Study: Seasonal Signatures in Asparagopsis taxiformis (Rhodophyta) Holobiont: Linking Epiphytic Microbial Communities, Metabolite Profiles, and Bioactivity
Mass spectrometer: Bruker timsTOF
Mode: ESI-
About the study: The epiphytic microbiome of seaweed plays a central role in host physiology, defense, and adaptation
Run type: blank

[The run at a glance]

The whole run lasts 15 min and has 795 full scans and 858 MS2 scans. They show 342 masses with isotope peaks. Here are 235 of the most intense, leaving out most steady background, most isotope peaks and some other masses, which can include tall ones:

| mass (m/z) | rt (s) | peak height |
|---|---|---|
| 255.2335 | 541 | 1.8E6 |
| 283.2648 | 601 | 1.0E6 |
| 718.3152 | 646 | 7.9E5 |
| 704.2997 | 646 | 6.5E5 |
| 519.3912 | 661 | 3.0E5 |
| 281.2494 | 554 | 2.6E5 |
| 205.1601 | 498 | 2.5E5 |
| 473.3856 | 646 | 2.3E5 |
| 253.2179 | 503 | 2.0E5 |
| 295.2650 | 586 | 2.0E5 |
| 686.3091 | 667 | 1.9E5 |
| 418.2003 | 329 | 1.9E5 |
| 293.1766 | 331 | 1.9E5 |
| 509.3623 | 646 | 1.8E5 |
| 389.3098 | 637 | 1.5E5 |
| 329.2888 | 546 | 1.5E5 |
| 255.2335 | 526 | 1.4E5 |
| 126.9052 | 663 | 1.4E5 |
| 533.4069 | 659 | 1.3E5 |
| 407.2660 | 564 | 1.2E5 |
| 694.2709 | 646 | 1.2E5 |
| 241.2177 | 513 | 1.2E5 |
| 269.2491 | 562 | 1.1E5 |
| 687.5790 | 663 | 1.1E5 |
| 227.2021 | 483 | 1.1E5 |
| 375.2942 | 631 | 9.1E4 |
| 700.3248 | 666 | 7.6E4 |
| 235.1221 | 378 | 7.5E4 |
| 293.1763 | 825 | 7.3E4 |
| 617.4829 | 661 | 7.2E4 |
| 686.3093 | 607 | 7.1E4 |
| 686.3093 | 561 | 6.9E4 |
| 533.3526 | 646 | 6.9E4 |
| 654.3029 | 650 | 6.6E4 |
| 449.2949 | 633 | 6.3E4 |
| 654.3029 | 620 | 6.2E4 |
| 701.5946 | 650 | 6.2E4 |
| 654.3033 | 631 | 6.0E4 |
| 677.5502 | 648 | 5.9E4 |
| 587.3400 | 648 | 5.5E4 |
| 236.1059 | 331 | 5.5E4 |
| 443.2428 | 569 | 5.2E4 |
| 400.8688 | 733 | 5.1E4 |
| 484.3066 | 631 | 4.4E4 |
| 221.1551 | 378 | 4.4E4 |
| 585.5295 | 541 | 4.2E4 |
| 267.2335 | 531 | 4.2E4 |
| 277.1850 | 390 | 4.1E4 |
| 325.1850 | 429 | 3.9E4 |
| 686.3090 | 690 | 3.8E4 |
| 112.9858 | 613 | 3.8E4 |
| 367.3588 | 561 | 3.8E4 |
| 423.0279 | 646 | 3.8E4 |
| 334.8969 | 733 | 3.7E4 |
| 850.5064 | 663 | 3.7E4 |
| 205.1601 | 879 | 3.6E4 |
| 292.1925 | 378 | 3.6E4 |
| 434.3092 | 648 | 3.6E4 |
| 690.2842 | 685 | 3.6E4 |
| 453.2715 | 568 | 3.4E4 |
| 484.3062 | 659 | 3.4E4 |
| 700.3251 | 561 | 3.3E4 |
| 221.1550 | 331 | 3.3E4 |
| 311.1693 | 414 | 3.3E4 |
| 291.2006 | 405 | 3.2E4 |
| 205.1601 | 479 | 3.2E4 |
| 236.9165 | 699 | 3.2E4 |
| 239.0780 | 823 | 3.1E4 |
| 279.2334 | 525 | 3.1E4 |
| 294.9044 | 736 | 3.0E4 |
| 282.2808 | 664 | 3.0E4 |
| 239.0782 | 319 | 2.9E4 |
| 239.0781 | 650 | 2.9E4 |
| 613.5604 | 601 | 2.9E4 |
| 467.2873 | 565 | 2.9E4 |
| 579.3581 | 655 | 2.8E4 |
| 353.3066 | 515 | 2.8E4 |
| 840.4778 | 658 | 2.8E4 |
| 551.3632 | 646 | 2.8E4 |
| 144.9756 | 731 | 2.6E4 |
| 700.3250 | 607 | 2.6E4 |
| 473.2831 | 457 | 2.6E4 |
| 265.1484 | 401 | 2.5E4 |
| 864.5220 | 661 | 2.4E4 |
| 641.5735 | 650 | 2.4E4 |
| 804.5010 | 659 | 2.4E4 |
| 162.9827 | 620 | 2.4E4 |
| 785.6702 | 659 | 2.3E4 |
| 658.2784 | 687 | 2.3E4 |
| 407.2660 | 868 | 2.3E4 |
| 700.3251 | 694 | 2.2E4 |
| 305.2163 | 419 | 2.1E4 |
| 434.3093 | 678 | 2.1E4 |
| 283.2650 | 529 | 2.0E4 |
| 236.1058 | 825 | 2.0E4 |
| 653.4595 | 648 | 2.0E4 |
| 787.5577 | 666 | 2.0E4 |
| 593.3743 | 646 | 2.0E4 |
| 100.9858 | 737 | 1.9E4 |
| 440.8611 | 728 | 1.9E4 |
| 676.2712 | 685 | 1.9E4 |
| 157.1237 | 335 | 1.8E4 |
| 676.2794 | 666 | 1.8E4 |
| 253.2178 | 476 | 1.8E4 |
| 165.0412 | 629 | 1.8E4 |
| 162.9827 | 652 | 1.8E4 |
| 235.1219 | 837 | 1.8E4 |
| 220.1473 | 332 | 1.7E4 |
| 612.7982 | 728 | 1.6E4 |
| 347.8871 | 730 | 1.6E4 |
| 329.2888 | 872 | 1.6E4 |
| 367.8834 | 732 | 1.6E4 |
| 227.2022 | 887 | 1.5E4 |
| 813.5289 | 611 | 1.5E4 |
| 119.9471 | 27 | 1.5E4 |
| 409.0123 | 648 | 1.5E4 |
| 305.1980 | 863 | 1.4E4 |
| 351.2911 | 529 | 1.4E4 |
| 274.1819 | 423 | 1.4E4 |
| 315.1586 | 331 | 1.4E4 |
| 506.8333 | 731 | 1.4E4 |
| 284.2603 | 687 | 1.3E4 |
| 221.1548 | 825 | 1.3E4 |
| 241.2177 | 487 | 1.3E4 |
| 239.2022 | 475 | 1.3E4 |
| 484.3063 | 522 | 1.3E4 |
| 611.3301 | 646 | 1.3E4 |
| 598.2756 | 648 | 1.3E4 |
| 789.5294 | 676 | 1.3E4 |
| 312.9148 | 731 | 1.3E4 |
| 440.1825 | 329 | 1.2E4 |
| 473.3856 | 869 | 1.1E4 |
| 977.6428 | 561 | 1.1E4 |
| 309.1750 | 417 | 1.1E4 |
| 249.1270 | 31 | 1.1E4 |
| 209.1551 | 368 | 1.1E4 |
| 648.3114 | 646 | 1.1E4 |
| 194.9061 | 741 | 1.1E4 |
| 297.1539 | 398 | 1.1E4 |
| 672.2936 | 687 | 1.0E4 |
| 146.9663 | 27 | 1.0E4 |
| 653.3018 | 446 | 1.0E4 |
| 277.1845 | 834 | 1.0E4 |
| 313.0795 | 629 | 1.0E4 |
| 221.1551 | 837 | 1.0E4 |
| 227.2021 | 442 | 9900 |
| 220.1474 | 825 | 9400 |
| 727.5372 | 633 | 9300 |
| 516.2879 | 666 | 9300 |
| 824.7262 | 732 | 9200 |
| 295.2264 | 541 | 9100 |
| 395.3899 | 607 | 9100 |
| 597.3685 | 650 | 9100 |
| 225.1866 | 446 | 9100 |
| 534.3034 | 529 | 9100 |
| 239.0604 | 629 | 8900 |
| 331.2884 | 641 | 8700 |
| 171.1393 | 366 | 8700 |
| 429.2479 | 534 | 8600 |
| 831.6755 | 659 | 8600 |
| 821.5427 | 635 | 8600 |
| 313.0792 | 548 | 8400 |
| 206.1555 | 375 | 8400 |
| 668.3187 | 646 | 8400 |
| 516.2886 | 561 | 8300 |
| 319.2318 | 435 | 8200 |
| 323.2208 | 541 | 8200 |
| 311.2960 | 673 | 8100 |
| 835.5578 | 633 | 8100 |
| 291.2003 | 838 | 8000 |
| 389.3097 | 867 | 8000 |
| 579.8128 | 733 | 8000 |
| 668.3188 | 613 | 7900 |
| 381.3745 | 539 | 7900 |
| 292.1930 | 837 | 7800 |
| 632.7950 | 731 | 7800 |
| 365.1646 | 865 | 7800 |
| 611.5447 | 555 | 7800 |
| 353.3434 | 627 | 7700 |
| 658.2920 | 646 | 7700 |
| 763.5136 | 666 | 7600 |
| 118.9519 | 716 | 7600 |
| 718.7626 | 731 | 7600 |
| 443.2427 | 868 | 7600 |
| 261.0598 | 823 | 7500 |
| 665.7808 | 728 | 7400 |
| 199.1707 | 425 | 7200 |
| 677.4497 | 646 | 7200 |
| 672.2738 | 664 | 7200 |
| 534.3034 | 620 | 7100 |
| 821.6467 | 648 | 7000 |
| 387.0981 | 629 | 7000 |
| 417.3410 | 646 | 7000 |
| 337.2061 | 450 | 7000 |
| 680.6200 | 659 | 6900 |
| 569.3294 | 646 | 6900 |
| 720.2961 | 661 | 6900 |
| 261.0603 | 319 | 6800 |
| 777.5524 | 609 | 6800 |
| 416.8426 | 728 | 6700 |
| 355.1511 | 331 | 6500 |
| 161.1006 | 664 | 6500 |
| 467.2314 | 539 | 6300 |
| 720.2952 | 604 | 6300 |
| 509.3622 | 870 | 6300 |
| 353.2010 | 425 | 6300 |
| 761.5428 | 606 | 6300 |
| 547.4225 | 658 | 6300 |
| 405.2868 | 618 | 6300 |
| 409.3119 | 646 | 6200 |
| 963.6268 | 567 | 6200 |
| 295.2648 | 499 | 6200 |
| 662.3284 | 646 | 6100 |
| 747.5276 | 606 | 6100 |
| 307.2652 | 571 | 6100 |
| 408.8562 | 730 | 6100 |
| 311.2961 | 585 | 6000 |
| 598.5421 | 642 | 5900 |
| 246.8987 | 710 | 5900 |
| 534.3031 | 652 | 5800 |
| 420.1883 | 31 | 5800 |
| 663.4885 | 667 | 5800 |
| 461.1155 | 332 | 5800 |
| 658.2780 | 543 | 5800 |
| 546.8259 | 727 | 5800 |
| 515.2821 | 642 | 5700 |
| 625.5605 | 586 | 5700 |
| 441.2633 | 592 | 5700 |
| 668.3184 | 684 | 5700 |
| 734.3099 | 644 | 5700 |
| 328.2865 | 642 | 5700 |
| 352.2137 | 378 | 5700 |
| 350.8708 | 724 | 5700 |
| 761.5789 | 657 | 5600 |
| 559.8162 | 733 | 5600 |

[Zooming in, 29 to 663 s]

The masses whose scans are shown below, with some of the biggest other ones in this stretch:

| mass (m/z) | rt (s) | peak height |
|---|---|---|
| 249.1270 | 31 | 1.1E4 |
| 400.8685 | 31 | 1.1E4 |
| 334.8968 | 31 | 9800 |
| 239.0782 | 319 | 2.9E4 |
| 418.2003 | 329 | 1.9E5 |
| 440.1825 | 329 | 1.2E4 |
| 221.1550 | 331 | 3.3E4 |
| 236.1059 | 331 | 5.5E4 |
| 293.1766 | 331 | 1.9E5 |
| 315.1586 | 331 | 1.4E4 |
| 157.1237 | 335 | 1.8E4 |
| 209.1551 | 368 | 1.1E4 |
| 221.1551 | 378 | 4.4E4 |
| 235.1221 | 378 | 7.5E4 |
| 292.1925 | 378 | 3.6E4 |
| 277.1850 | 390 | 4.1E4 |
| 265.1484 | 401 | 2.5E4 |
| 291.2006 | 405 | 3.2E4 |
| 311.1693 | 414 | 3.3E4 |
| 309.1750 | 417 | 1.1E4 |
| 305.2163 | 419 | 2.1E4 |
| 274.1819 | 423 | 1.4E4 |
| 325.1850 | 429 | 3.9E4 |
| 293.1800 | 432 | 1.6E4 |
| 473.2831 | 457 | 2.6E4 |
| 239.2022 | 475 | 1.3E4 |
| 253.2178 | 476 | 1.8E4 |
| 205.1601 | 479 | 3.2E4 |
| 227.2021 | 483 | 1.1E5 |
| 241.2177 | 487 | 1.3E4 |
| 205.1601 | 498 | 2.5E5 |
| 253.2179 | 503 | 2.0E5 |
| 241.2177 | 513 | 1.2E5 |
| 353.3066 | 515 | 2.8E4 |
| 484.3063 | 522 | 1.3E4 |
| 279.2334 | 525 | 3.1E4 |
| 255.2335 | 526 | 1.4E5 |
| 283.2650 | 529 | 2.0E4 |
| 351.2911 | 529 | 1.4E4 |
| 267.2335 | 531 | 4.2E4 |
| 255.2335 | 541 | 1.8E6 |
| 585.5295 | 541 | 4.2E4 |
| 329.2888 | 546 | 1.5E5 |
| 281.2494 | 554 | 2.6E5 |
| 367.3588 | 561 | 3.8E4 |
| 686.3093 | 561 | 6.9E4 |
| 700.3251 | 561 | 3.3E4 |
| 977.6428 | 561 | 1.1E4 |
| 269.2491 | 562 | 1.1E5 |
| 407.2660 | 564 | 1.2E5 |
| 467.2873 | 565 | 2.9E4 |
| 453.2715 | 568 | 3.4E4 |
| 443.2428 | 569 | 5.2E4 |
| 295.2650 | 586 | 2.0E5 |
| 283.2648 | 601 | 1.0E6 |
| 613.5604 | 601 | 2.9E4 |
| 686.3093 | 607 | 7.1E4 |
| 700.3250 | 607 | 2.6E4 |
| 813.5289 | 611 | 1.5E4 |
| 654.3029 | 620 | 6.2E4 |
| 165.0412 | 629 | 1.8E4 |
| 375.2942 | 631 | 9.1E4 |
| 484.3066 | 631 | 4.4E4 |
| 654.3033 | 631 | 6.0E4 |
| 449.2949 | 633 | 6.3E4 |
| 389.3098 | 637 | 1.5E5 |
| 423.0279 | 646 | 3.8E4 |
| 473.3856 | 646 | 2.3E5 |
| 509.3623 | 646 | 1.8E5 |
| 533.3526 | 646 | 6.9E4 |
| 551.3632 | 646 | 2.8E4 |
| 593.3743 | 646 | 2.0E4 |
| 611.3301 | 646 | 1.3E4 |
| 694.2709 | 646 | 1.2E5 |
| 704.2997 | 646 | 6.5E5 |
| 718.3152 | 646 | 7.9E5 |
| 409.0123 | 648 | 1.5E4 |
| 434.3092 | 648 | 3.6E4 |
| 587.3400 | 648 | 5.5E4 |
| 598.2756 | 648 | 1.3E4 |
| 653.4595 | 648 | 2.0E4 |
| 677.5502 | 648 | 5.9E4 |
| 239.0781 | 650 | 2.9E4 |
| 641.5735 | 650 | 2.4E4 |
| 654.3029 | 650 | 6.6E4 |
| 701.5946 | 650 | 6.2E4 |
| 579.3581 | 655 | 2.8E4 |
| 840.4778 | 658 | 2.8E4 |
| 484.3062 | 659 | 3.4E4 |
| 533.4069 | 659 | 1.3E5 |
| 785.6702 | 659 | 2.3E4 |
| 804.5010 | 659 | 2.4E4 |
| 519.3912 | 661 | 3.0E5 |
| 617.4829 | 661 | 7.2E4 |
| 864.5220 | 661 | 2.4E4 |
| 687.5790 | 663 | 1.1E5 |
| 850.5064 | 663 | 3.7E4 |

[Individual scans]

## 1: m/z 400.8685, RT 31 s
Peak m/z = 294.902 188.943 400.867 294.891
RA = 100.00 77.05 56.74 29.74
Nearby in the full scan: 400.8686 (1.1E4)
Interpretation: Likely inorganic or metal-containing ion. A better scan would help confirm this.

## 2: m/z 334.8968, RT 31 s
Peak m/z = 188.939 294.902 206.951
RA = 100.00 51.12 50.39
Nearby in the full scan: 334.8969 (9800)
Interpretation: Likely inorganic or metal-containing ion.

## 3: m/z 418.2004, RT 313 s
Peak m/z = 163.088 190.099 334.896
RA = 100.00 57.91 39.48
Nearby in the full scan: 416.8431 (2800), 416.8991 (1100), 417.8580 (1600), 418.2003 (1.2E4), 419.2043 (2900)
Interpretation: Tentative composition C22H24N7O2-. A better scan would help confirm this.
Structure candidates for C22H25N7O2 [M-H]-, most likely first: Cc1n[nH]c(C)c1Cc1c(C(=O)N2CCC(c3ccnc4ccnn34)CC2)noc1C 0.10; none of these 0.90
Peaks: 163.088 C9H11N2O-; 190.099 C10H12N3O-

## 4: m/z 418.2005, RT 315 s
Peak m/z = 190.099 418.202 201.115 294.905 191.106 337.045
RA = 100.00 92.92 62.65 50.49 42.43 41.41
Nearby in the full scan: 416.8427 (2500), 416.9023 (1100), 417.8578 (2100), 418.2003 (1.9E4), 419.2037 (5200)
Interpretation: Tentative composition C22H24N7O2-.
Peaks: 190.099 C10H12N3O-; 191.106 C10H13N3O-•; 201.115 C11H13N4-; 418.202 C22H24N7O2- precursor

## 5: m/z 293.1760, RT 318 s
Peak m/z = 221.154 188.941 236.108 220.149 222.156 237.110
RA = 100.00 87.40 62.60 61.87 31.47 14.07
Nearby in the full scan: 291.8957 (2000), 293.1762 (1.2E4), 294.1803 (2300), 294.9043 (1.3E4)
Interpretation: Ion formula C17H25O4-; adduct and structure open. A better scan would help confirm this. Some main peaks are unassigned, so the spectrum may be mixed.

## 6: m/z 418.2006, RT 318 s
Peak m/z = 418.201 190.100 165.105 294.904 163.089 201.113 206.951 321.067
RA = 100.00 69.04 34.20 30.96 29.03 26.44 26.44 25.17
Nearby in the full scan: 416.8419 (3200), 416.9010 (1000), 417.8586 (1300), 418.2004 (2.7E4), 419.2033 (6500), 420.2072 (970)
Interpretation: Tentative composition C22H24N7O2-. A better scan would help confirm this.

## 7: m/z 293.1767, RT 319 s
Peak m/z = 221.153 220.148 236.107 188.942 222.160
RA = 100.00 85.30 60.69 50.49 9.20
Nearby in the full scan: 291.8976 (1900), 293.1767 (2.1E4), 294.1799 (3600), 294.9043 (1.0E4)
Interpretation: Ion formula C17H25O4-; adduct and structure open. A better scan would help confirm this.

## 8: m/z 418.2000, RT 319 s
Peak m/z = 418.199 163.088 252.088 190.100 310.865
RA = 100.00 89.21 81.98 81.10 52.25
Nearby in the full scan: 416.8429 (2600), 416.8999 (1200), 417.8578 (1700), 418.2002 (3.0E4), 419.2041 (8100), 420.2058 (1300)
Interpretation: Tentative composition C22H24N7O2-. A better scan would help confirm this.
Peaks: 163.088 C9H11N2O-; 190.100 C12H14O2-•; 252.088 C13H10N5O- (C9H14N2O lost); 418.199 C22H24N7O2- precursor

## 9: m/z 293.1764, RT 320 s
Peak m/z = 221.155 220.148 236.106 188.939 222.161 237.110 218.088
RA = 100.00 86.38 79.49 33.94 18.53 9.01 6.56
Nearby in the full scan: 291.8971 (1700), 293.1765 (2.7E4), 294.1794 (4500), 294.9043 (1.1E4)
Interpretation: Tentatively CC(C)(C)C1=CC(O)(CCC(=O)O)C=C(C(C)(C)C)C1=O or a related isomer (C17H26O4, [M-H]-).
Structure candidates for C17H26O4 [M-H]-, most likely first: CC(C)(C)C1=CC(O)(CCC(=O)O)C=C(C(C)(C)C)C1=O 0.43; 2-(3,5-ditert-butyl-4-hydroxyphenoxy)propanoic acid, CC(Oc1cc(C(C)(C)C)c(O)c(C(C)(C)C)c1)C(=O)O 0.10; none of these 0.47
Peaks: 220.148 C14H20O2-•; 221.155 C14H21O2- (C3H4O2 lost); 236.106 C13H16O4-•

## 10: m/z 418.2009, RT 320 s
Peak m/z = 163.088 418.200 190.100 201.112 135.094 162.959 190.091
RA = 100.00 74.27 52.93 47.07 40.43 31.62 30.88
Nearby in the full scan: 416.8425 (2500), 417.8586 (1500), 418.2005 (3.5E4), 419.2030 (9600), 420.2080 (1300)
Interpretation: C22H24N7O2-; most likely C22H25N7O2 as [M-H]-. No structure assigned. A better scan would help confirm this.
Structure candidates for C22H25N7O2 [M-H]-, most likely first: Cc1n[nH]c(C)c1Cc1c(C(=O)N2CCC(c3ccnc4ccnn34)CC2)noc1C 0.13; Cn1cc(-c2[nH]c3cc(NC(=O)C(N)C4CCCCC4)cc4c3c2C=NNC4=O)cn1 0.06; none of these 0.81
Peaks: 163.088 C9H11N2O-; 418.200 C22H24N7O2- precursor

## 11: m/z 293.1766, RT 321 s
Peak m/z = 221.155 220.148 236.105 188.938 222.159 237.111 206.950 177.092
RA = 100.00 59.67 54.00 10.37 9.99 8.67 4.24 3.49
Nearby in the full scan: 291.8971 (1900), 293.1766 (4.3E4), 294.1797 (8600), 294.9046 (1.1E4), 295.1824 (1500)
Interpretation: Tentatively CC(C)(C)C1=CC(O)(CCC(=O)O)C=C(C(C)(C)C)C1=O or a related isomer (C17H26O4, [M-H]-).
Structure candidates for C17H26O4 [M-H]-, most likely first: CC(C)(C)C1=CC(O)(CCC(=O)O)C=C(C(C)(C)C)C1=O 0.44; 2-(3,5-ditert-butyl-4-hydroxyphenoxy)propanoic acid, CC(Oc1cc(C(C)(C)C)c(O)c(C(C)(C)C)c1)C(=O)O 0.10; none of these 0.46
Peaks: 221.155 C14H21O2- (C3H4O2 lost); 236.105 C13H16O4-•

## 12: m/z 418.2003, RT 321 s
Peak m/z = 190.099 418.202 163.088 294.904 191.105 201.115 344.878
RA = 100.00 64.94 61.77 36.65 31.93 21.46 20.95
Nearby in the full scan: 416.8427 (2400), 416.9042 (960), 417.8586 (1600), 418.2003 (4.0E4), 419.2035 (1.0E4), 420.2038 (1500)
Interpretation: C22H24N7O2-; most likely C22H25N7O2 as [M-H]-. No structure assigned.
Peaks: 163.088 C9H11N2O-; 190.099 C10H12N3O-; 201.115 C11H13N4-; 418.202 C22H24N7O2- precursor

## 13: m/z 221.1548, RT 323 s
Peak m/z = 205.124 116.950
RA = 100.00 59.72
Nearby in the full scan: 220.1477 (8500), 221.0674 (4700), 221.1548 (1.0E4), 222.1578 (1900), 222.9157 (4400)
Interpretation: Appears at about the same time as scan 9, whose fragments include this mass, so it may be a piece broken off in the ion source. Without that clue: C14H21O2-; most likely C14H22O2 as [M-H]-. No structure assigned. A better scan would help confirm this.
Structure candidates for C14H22O2 [M-H]-, most likely first: 2,5-Di-tert-butylhydroquinone, CC(C)(C)c1cc(O)c(C(C)(C)C)cc1O 0.28; 2,6-Di-tert-butylhydroquinone, CC(C)(C)c1cc(O)cc(C(C)(C)C)c1O 0.08; none of these 0.64
Peaks: 205.124 C13H17O2- (CH4 lost)

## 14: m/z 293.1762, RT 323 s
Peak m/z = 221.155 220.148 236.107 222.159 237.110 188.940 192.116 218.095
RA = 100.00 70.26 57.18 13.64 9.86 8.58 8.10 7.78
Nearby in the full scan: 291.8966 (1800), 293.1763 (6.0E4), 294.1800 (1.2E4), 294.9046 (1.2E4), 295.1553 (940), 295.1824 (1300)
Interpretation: Tentatively CC(C)(C)C1=CC(O)(CCC(=O)O)C=C(C(C)(C)C)C1=O or a related isomer (C17H26O4, [M-H]-).
Structure candidates for C17H26O4 [M-H]-, most likely first: CC(C)(C)C1=CC(O)(CCC(=O)O)C=C(C(C)(C)C)C1=O 0.44; 2-(3,5-ditert-butyl-4-hydroxyphenoxy)propanoic acid, CC(Oc1cc(C(C)(C)C)c(O)c(C(C)(C)C)c1)C(=O)O 0.10; none of these 0.46
Peaks: 220.148 C14H20O2-•; 221.155 C14H21O2- (C3H4O2 lost)

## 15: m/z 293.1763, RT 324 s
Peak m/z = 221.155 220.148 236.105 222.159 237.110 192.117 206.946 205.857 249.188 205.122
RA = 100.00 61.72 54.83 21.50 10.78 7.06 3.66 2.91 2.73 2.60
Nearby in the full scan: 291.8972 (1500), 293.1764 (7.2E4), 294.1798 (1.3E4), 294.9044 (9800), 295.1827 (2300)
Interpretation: Tentatively CC(C)(C)C1=CC(O)(CCC(=O)O)C=C(C(C)(C)C)C1=O or a related isomer (C17H26O4, [M-H]-).
Structure candidates for C17H26O4 [M-H]-, most likely first: CC(C)(C)C1=CC(O)(CCC(=O)O)C=C(C(C)(C)C)C1=O 0.43; 2-(3,5-ditert-butyl-4-hydroxyphenoxy)propanoic acid, CC(Oc1cc(C(C)(C)C)c(O)c(C(C)(C)C)c1)C(=O)O 0.10; none of these 0.47
Peaks: 220.148 C14H20O2-•; 221.155 C14H21O2- (C3H4O2 lost); 236.105 C13H16O4-•

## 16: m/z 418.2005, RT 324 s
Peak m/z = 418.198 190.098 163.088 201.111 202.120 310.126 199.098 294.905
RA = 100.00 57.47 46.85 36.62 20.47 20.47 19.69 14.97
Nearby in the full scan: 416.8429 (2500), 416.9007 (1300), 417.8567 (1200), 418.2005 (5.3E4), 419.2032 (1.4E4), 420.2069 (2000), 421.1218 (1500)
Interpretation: C22H24N7O2-; most likely C22H25N7O2 as [M-H]-. No structure assigned.
Peaks: 163.088 C9H11N2O-; 199.098 C11H11N4-; 201.111 C6H13N6O2-; 418.198 C22H24N7O2- precursor

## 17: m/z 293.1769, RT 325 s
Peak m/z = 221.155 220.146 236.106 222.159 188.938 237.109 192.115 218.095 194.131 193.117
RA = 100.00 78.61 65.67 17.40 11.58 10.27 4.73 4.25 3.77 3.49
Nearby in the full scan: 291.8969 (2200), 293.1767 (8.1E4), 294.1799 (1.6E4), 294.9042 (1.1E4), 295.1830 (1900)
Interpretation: Tentatively CC(C)(C)C1=CC(O)(CCC(=O)O)C=C(C(C)(C)C)C1=O or a related isomer (C17H26O4, [M-H]-).
Structure candidates for C17H26O4 [M-H]-, most likely first: CC(C)(C)C1=CC(O)(CCC(=O)O)C=C(C(C)(C)C)C1=O 0.44; 2-(3,5-ditert-butyl-4-hydroxyphenoxy)propanoic acid, CC(Oc1cc(C(C)(C)C)c(O)c(C(C)(C)C)c1)C(=O)O 0.10; none of these 0.46
Peaks: 220.146 C14H20O2-•; 221.155 C14H21O2- (C3H4O2 lost); 236.106 C13H16O4-•

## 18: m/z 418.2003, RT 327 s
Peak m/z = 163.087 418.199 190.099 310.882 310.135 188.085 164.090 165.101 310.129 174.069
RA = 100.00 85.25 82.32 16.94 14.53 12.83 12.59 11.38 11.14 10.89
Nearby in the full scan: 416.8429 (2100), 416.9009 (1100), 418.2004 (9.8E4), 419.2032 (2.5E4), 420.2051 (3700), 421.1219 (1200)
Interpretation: Tentative composition C22H24N7O2-. A better scan would help confirm this.
Structure candidates for C22H25N7O2 [M-H]-, most likely first: Cn1cc(-c2[nH]c3cc(NC(=O)C(N)C4CCCCC4)cc4c3c2C=NNC4=O)cn1 0.24; Cc1n[nH]c(C)c1Cc1c(C(=O)N2CCC(c3ccnc4ccnn34)CC2)noc1C 0.03; none of these 0.73
Peaks: 163.087 C9H11N2O-; 174.069 C11H10O2-•; 188.085 C12H12O2-•; 190.099 C10H12N3O-; 418.199 C22H24N7O2- precursor

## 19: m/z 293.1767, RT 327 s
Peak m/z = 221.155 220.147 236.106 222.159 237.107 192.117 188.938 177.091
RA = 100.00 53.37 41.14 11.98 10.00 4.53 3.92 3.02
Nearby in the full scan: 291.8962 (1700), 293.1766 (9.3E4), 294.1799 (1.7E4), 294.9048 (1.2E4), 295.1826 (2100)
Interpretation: Tentatively CC(C)(C)C1=CC(O)(CCC(=O)O)C=C(C(C)(C)C)C1=O or a related isomer (C17H26O4, [M-H]-).
Structure candidates for C17H26O4 [M-H]-, most likely first: CC(C)(C)C1=CC(O)(CCC(=O)O)C=C(C(C)(C)C)C1=O 0.44; 2-(3,5-ditert-butyl-4-hydroxyphenoxy)propanoic acid, CC(Oc1cc(C(C)(C)C)c(O)c(C(C)(C)C)c1)C(=O)O 0.10; none of these 0.46
Peaks: 220.147 C14H20O2-•; 221.155 C14H21O2- (C3H4O2 lost); 236.106 C13H16O4-•

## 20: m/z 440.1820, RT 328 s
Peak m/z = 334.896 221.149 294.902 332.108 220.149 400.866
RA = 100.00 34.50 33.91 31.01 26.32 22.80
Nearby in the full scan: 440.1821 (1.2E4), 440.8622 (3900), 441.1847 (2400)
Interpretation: Comes out with scan 10, and the two masses fit one molecule, C22H25N7O2, as [M-H]- there and [M+Na-2H]- here. So this ion is probably C22H23N7NaO2-.

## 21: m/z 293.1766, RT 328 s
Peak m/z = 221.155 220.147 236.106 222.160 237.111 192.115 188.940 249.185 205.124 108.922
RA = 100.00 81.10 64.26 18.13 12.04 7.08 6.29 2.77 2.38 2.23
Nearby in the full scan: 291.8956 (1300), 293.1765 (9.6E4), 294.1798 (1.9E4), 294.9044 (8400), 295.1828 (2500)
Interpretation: Ion formula C17H25O4-; adduct and structure open.
Peaks: 220.147 C14H20O2-•; 221.155 C14H21O2- (C3H4O2 lost); 236.106 C13H16O4-•

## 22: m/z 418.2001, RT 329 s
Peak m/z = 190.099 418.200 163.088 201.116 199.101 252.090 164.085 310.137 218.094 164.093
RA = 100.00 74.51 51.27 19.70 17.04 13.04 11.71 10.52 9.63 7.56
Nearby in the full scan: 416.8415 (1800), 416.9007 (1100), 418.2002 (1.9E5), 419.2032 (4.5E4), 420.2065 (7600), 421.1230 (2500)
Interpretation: C22H24N7O2-; most likely C22H25N7O2 as [M-H]-. No structure assigned.
Peaks: 163.088 C9H11N2O-; 164.085 C10H12O2-•; 190.099 C10H12N3O-; 199.101 C13H13NO-•; 201.116 C13H15NO-•; 218.094 C11H12N3O2-; 252.090 C13H10N5O- (C9H14N2O lost); 418.200 C22H24N7O2- precursor

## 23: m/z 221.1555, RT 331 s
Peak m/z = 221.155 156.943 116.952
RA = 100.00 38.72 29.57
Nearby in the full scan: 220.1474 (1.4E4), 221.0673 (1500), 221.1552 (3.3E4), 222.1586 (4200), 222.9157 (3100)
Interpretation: Elutes with scan 9, which has this ion among its fragments, so it may be a piece formed before the scan. From this scan alone: Ion formula C14H21O2-; adduct and structure open. A better scan would help confirm this.

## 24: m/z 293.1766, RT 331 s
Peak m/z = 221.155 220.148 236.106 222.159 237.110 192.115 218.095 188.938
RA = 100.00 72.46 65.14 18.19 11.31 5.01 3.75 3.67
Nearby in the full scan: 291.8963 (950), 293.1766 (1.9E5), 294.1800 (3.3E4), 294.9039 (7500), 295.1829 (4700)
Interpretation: Ion formula C17H25O4-; adduct and structure open.
Peaks: 220.148 C14H20O2-•; 221.155 C14H21O2- (C3H4O2 lost); 236.106 C13H16O4-•

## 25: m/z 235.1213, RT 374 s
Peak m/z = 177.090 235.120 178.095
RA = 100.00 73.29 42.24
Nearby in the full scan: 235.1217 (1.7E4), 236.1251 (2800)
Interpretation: Tentative composition C11H15N4O2-. A better scan would help confirm this.
Peaks: 177.090 C9H11N3O-•; 235.120 C11H15N4O2- precursor

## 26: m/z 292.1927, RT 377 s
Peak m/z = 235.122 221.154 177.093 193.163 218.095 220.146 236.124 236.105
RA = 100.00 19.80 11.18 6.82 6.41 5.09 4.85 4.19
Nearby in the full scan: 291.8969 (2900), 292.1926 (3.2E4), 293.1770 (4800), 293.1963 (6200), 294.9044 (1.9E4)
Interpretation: C17H26NO3-; most likely C17H27NO3 as [M-H]-. No structure assigned.
Peaks: 177.093 C11H13O2- (C6H13NO lost); 221.154 C14H21O2- (C3H5NO lost); 235.122 C13H17NO3-•

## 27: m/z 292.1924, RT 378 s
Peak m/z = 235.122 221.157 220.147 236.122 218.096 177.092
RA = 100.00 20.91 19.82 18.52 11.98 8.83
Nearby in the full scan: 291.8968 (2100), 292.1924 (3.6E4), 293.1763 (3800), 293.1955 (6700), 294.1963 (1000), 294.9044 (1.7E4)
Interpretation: C17H26NO3-; most likely C17H27NO3 as [M-H]-. No structure assigned.
Peaks: 177.092 C11H13O2- (C6H13NO lost); 218.096 C13H14O3-•; 220.147 C14H20O2-•; 235.122 C13H17NO3-•

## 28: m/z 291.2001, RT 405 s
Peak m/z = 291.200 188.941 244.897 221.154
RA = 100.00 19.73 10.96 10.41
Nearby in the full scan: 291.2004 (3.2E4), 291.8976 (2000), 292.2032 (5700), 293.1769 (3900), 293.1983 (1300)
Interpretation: Tentative composition C15H31O3S-. This ion alone may not settle the call.

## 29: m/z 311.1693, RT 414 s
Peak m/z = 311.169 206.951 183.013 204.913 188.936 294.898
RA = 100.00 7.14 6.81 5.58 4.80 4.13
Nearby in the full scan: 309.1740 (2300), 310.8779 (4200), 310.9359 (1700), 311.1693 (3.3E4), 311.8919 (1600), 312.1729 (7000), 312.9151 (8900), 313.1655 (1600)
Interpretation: C17H27O3S-; most likely C17H28O3S as [M-H]-. No structure assigned.

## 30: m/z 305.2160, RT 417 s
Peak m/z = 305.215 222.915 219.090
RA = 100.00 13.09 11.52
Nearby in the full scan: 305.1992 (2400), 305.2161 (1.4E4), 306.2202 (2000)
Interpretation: Tentative composition C16H33O3S-. This ion alone may not settle the call.

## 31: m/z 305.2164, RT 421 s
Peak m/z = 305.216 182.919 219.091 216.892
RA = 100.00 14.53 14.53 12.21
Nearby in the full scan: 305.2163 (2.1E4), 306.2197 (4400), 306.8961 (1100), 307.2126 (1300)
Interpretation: Tentative composition C16H33O3S-. May be an in-source fragment.

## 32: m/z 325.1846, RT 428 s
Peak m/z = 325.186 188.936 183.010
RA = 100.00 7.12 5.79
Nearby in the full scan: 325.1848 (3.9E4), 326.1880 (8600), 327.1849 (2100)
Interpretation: Tentative composition C18H29O3S-. A better scan would help confirm this.

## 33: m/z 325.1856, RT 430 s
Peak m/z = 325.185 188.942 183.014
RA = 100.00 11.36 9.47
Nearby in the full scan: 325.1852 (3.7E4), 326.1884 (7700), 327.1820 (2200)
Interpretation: Tentative composition C18H29O3S-. A better scan would help confirm this.

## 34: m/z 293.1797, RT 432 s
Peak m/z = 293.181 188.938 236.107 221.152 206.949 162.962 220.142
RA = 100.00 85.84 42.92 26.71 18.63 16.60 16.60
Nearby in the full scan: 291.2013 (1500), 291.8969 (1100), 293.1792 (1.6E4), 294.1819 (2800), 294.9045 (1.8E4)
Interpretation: Ion formula C14H29O4S-; adduct and structure open. A better scan would help confirm this. Some main peaks are unassigned, so the spectrum may be mixed.

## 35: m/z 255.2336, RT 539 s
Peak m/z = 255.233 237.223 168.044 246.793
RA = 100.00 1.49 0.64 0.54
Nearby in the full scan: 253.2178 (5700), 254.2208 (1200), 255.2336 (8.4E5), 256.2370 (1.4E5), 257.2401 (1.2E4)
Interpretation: Ion formula C16H31O2-; adduct and structure open. Class: Fatty Acyls.
Peaks: 237.223 C16H29O- (H2O lost); 255.233 C16H31O2- precursor

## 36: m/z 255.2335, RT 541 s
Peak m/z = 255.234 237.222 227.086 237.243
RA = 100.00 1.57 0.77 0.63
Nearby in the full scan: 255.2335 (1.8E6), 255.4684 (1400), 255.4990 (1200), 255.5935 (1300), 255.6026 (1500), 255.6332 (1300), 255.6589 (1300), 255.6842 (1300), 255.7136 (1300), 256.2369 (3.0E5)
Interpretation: Ion formula C16H31O2-; adduct and structure open. Class: Fatty Acyls.
Peaks: 237.222 C16H29O- (H2O lost); 255.234 C16H31O2- precursor

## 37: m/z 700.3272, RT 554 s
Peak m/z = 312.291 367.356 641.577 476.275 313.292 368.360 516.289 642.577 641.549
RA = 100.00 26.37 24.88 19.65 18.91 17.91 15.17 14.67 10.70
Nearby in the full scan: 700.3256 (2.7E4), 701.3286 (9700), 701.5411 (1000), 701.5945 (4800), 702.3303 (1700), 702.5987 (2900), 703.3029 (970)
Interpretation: Level 4: C37H44FN7O6 | [M-H]-.

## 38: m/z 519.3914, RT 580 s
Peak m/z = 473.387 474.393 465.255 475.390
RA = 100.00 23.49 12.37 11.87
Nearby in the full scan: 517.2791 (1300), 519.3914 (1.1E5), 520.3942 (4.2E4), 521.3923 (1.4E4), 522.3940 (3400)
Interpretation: Tentative composition C28H55O8-.
Peaks: 473.387 C27H53O6- (CH2O2 lost)

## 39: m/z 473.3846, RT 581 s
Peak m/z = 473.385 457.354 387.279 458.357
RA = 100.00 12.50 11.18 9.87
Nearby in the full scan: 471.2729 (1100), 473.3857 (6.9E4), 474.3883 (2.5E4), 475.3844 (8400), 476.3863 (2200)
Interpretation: Tentative composition C27H53O6-. This ion alone may not settle the call.

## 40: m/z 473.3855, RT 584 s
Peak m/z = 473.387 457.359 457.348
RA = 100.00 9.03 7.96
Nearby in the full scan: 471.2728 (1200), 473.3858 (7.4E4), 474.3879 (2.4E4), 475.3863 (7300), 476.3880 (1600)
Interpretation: Tentative composition C27H53O6-. This ion alone may not settle the call.

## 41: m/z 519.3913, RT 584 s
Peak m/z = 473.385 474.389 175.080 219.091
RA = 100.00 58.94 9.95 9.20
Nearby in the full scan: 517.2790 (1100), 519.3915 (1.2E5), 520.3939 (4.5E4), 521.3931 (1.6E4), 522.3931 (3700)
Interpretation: Ion formula C28H55O8-; adduct and structure open. A better scan would help confirm this.
Peaks: 473.385 C27H53O6- (CH2O2 lost)

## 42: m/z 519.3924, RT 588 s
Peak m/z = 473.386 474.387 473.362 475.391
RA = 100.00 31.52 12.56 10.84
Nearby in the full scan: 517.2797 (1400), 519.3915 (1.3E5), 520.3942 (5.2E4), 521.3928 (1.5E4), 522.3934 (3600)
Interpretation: Ion formula C28H55O8-; adduct and structure open. A better scan would help confirm this.
Peaks: 473.386 C27H53O6- (CH2O2 lost)

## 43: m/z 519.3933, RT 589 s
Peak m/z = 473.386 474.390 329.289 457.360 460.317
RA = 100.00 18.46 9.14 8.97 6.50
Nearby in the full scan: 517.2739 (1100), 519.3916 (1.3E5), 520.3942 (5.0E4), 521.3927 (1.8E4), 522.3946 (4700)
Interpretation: Ion formula C28H55O8-; adduct and structure open. A better scan would help confirm this.
Peaks: 473.386 C27H53O6- (CH2O2 lost)

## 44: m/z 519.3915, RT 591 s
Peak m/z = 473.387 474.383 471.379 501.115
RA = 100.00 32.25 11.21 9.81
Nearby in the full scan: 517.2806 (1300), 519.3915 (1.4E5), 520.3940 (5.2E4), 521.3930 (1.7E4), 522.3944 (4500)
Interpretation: Ion formula C28H55O8-; adduct and structure open. A better scan would help confirm this.
Peaks: 473.387 C27H53O6- (CH2O2 lost)

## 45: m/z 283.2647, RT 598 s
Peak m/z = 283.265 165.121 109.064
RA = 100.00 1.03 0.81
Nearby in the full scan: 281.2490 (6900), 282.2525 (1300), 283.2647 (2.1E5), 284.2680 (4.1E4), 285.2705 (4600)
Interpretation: Ion formula C18H35O2-; adduct and structure open. A better scan would help confirm this.

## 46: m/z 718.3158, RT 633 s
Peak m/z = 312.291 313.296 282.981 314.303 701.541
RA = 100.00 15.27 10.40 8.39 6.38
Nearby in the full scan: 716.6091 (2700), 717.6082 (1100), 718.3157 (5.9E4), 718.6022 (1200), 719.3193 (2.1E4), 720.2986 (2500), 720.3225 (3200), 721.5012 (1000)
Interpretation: Best formula C37H43F2N7O6 as [M-H]-; not identified further.

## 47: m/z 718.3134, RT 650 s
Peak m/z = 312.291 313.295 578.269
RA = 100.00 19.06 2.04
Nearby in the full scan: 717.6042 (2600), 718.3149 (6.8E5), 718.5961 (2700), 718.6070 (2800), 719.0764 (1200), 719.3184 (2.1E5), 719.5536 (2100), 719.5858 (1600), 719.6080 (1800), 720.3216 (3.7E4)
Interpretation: Formula only (level 4): C35H42FN9O7, [M-H]-.

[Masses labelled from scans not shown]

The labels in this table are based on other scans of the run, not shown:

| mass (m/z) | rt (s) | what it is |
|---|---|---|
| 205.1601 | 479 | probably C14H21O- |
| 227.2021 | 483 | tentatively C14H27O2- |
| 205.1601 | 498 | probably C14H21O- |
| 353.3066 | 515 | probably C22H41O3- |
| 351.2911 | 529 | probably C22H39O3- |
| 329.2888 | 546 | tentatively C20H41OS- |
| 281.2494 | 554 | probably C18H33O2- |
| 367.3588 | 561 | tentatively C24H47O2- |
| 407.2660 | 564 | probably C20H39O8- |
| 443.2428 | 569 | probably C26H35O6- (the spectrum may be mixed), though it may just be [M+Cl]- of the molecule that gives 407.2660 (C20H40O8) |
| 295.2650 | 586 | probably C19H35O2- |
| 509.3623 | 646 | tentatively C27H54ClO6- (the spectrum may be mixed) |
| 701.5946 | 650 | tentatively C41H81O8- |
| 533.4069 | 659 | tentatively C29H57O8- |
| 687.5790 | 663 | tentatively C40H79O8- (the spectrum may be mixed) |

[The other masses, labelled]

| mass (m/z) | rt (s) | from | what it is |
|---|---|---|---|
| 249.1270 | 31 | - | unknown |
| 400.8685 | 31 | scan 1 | probably an inorganic or metal-containing ion |
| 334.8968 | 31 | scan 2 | probably an inorganic or metal-containing ion |
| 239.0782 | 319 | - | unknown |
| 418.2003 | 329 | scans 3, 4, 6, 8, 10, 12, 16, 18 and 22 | probably C22H25N7O2 [M-H]- |
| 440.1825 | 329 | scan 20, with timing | probably [M+Na-2H]- of the molecule that gives 418.2003 (C22H25N7O2) |
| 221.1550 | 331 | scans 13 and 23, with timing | C14H21O2-, probably an in-source fragment of the molecule that gives 293.1766 (tentatively CC(C)(C)C1=CC(O)(CCC(=O)O)C=C(C(C)(C)C)C1=O or an isomer), usually a lab contaminant |
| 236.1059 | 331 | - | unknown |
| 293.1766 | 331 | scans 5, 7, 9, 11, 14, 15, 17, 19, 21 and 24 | tentatively CC(C)(C)C1=CC(O)(CCC(=O)O)C=C(C(C)(C)C)C1=O or an isomer, C17H26O4 [M-H]-, usually a lab contaminant |
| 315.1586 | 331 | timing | probably [M+Na-2H]- of the molecule that gives 293.1766 (tentatively CC(C)(C)C1=CC(O)(CCC(=O)O)C=C(C(C)(C)C)C1=O or an isomer), usually a lab contaminant |
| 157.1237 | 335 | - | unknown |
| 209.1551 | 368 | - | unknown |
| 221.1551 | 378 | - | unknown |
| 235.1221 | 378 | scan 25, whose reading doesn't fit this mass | unknown |
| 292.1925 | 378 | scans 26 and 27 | probably C17H27NO3 [M-H]- |
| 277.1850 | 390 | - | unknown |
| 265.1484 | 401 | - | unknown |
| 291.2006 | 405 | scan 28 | tentatively C15H31O3S- |
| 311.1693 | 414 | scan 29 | probably C17H28O3S [M-H]- |
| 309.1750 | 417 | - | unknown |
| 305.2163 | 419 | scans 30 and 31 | tentatively C16H33O3S- |
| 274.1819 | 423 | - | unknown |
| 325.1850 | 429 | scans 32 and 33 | tentatively C18H29O3S- |
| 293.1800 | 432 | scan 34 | probably C14H29O4S- (the spectrum may be mixed) |
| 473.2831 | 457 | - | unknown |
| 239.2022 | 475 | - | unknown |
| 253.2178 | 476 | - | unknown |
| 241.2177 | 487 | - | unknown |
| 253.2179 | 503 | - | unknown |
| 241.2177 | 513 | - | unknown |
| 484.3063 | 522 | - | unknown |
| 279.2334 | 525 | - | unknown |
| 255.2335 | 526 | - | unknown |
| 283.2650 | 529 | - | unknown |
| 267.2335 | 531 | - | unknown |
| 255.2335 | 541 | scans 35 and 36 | C16H31O2- |
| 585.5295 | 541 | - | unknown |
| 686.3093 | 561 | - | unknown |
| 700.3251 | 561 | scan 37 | probably C37H44FN7O6 [M-H]- |
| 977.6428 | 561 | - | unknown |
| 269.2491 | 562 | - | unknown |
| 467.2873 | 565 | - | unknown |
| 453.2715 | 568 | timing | probably [M+HCOO]- of the molecule that gives 407.2660 (C20H40O8) |
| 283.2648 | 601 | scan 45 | probably C18H35O2- |
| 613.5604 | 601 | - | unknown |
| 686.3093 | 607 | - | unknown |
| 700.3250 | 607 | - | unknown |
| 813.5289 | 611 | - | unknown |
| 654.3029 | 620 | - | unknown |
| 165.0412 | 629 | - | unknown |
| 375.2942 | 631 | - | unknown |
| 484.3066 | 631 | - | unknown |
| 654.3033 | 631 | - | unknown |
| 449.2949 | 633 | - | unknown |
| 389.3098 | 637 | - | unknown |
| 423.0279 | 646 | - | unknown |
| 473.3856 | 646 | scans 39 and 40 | tentatively C27H53O6- |
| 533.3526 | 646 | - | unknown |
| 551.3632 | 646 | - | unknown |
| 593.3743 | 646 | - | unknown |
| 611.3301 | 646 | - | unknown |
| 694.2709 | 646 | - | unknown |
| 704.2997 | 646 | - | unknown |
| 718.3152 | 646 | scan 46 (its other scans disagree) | probably C37H43F2N7O6 [M-H]- |
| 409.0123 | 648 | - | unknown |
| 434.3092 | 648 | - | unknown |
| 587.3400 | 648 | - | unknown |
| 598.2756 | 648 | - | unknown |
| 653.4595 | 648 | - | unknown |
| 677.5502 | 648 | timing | probably [M+Cl]- of the molecule that gives 701.5946 (tentatively C39H78O6) |
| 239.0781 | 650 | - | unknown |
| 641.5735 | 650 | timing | probably [M-H]- of the molecule that gives 701.5946 (tentatively C39H78O6) |
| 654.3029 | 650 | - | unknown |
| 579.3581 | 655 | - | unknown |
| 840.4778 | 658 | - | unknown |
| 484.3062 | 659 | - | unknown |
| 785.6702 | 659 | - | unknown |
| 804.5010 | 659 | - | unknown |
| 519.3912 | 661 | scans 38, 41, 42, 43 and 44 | tentatively C28H55O8- |
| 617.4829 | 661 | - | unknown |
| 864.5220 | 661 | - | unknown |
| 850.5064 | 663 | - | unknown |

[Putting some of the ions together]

- At 329 s, 2 masses probably come from one molecule, C22H25N7O2: 418.2003 [M-H]- and 440.1825 [M+Na-2H]-.
- At 331 s, 3 masses probably come from one molecule, tentatively CC(C)(C)C1=CC(O)(CCC(=O)O)C=C(C(C)(C)C)C1=O or an isomer (C17H26O4), usually a lab contaminant: 293.1766 [M-H]-, 315.1586 [M+Na-2H]- and 221.1550 fragment.
- At 564 s, 2 masses probably come from one molecule, C20H40O8: 407.2660 [M-H]- and 453.2715 [M+HCOO]-.
- At 650 s, 3 masses probably come from one molecule, C39H78O6: 701.5946 [M+CH3COO]-, 641.5735 [M-H]- and 677.5502 [M+Cl]-.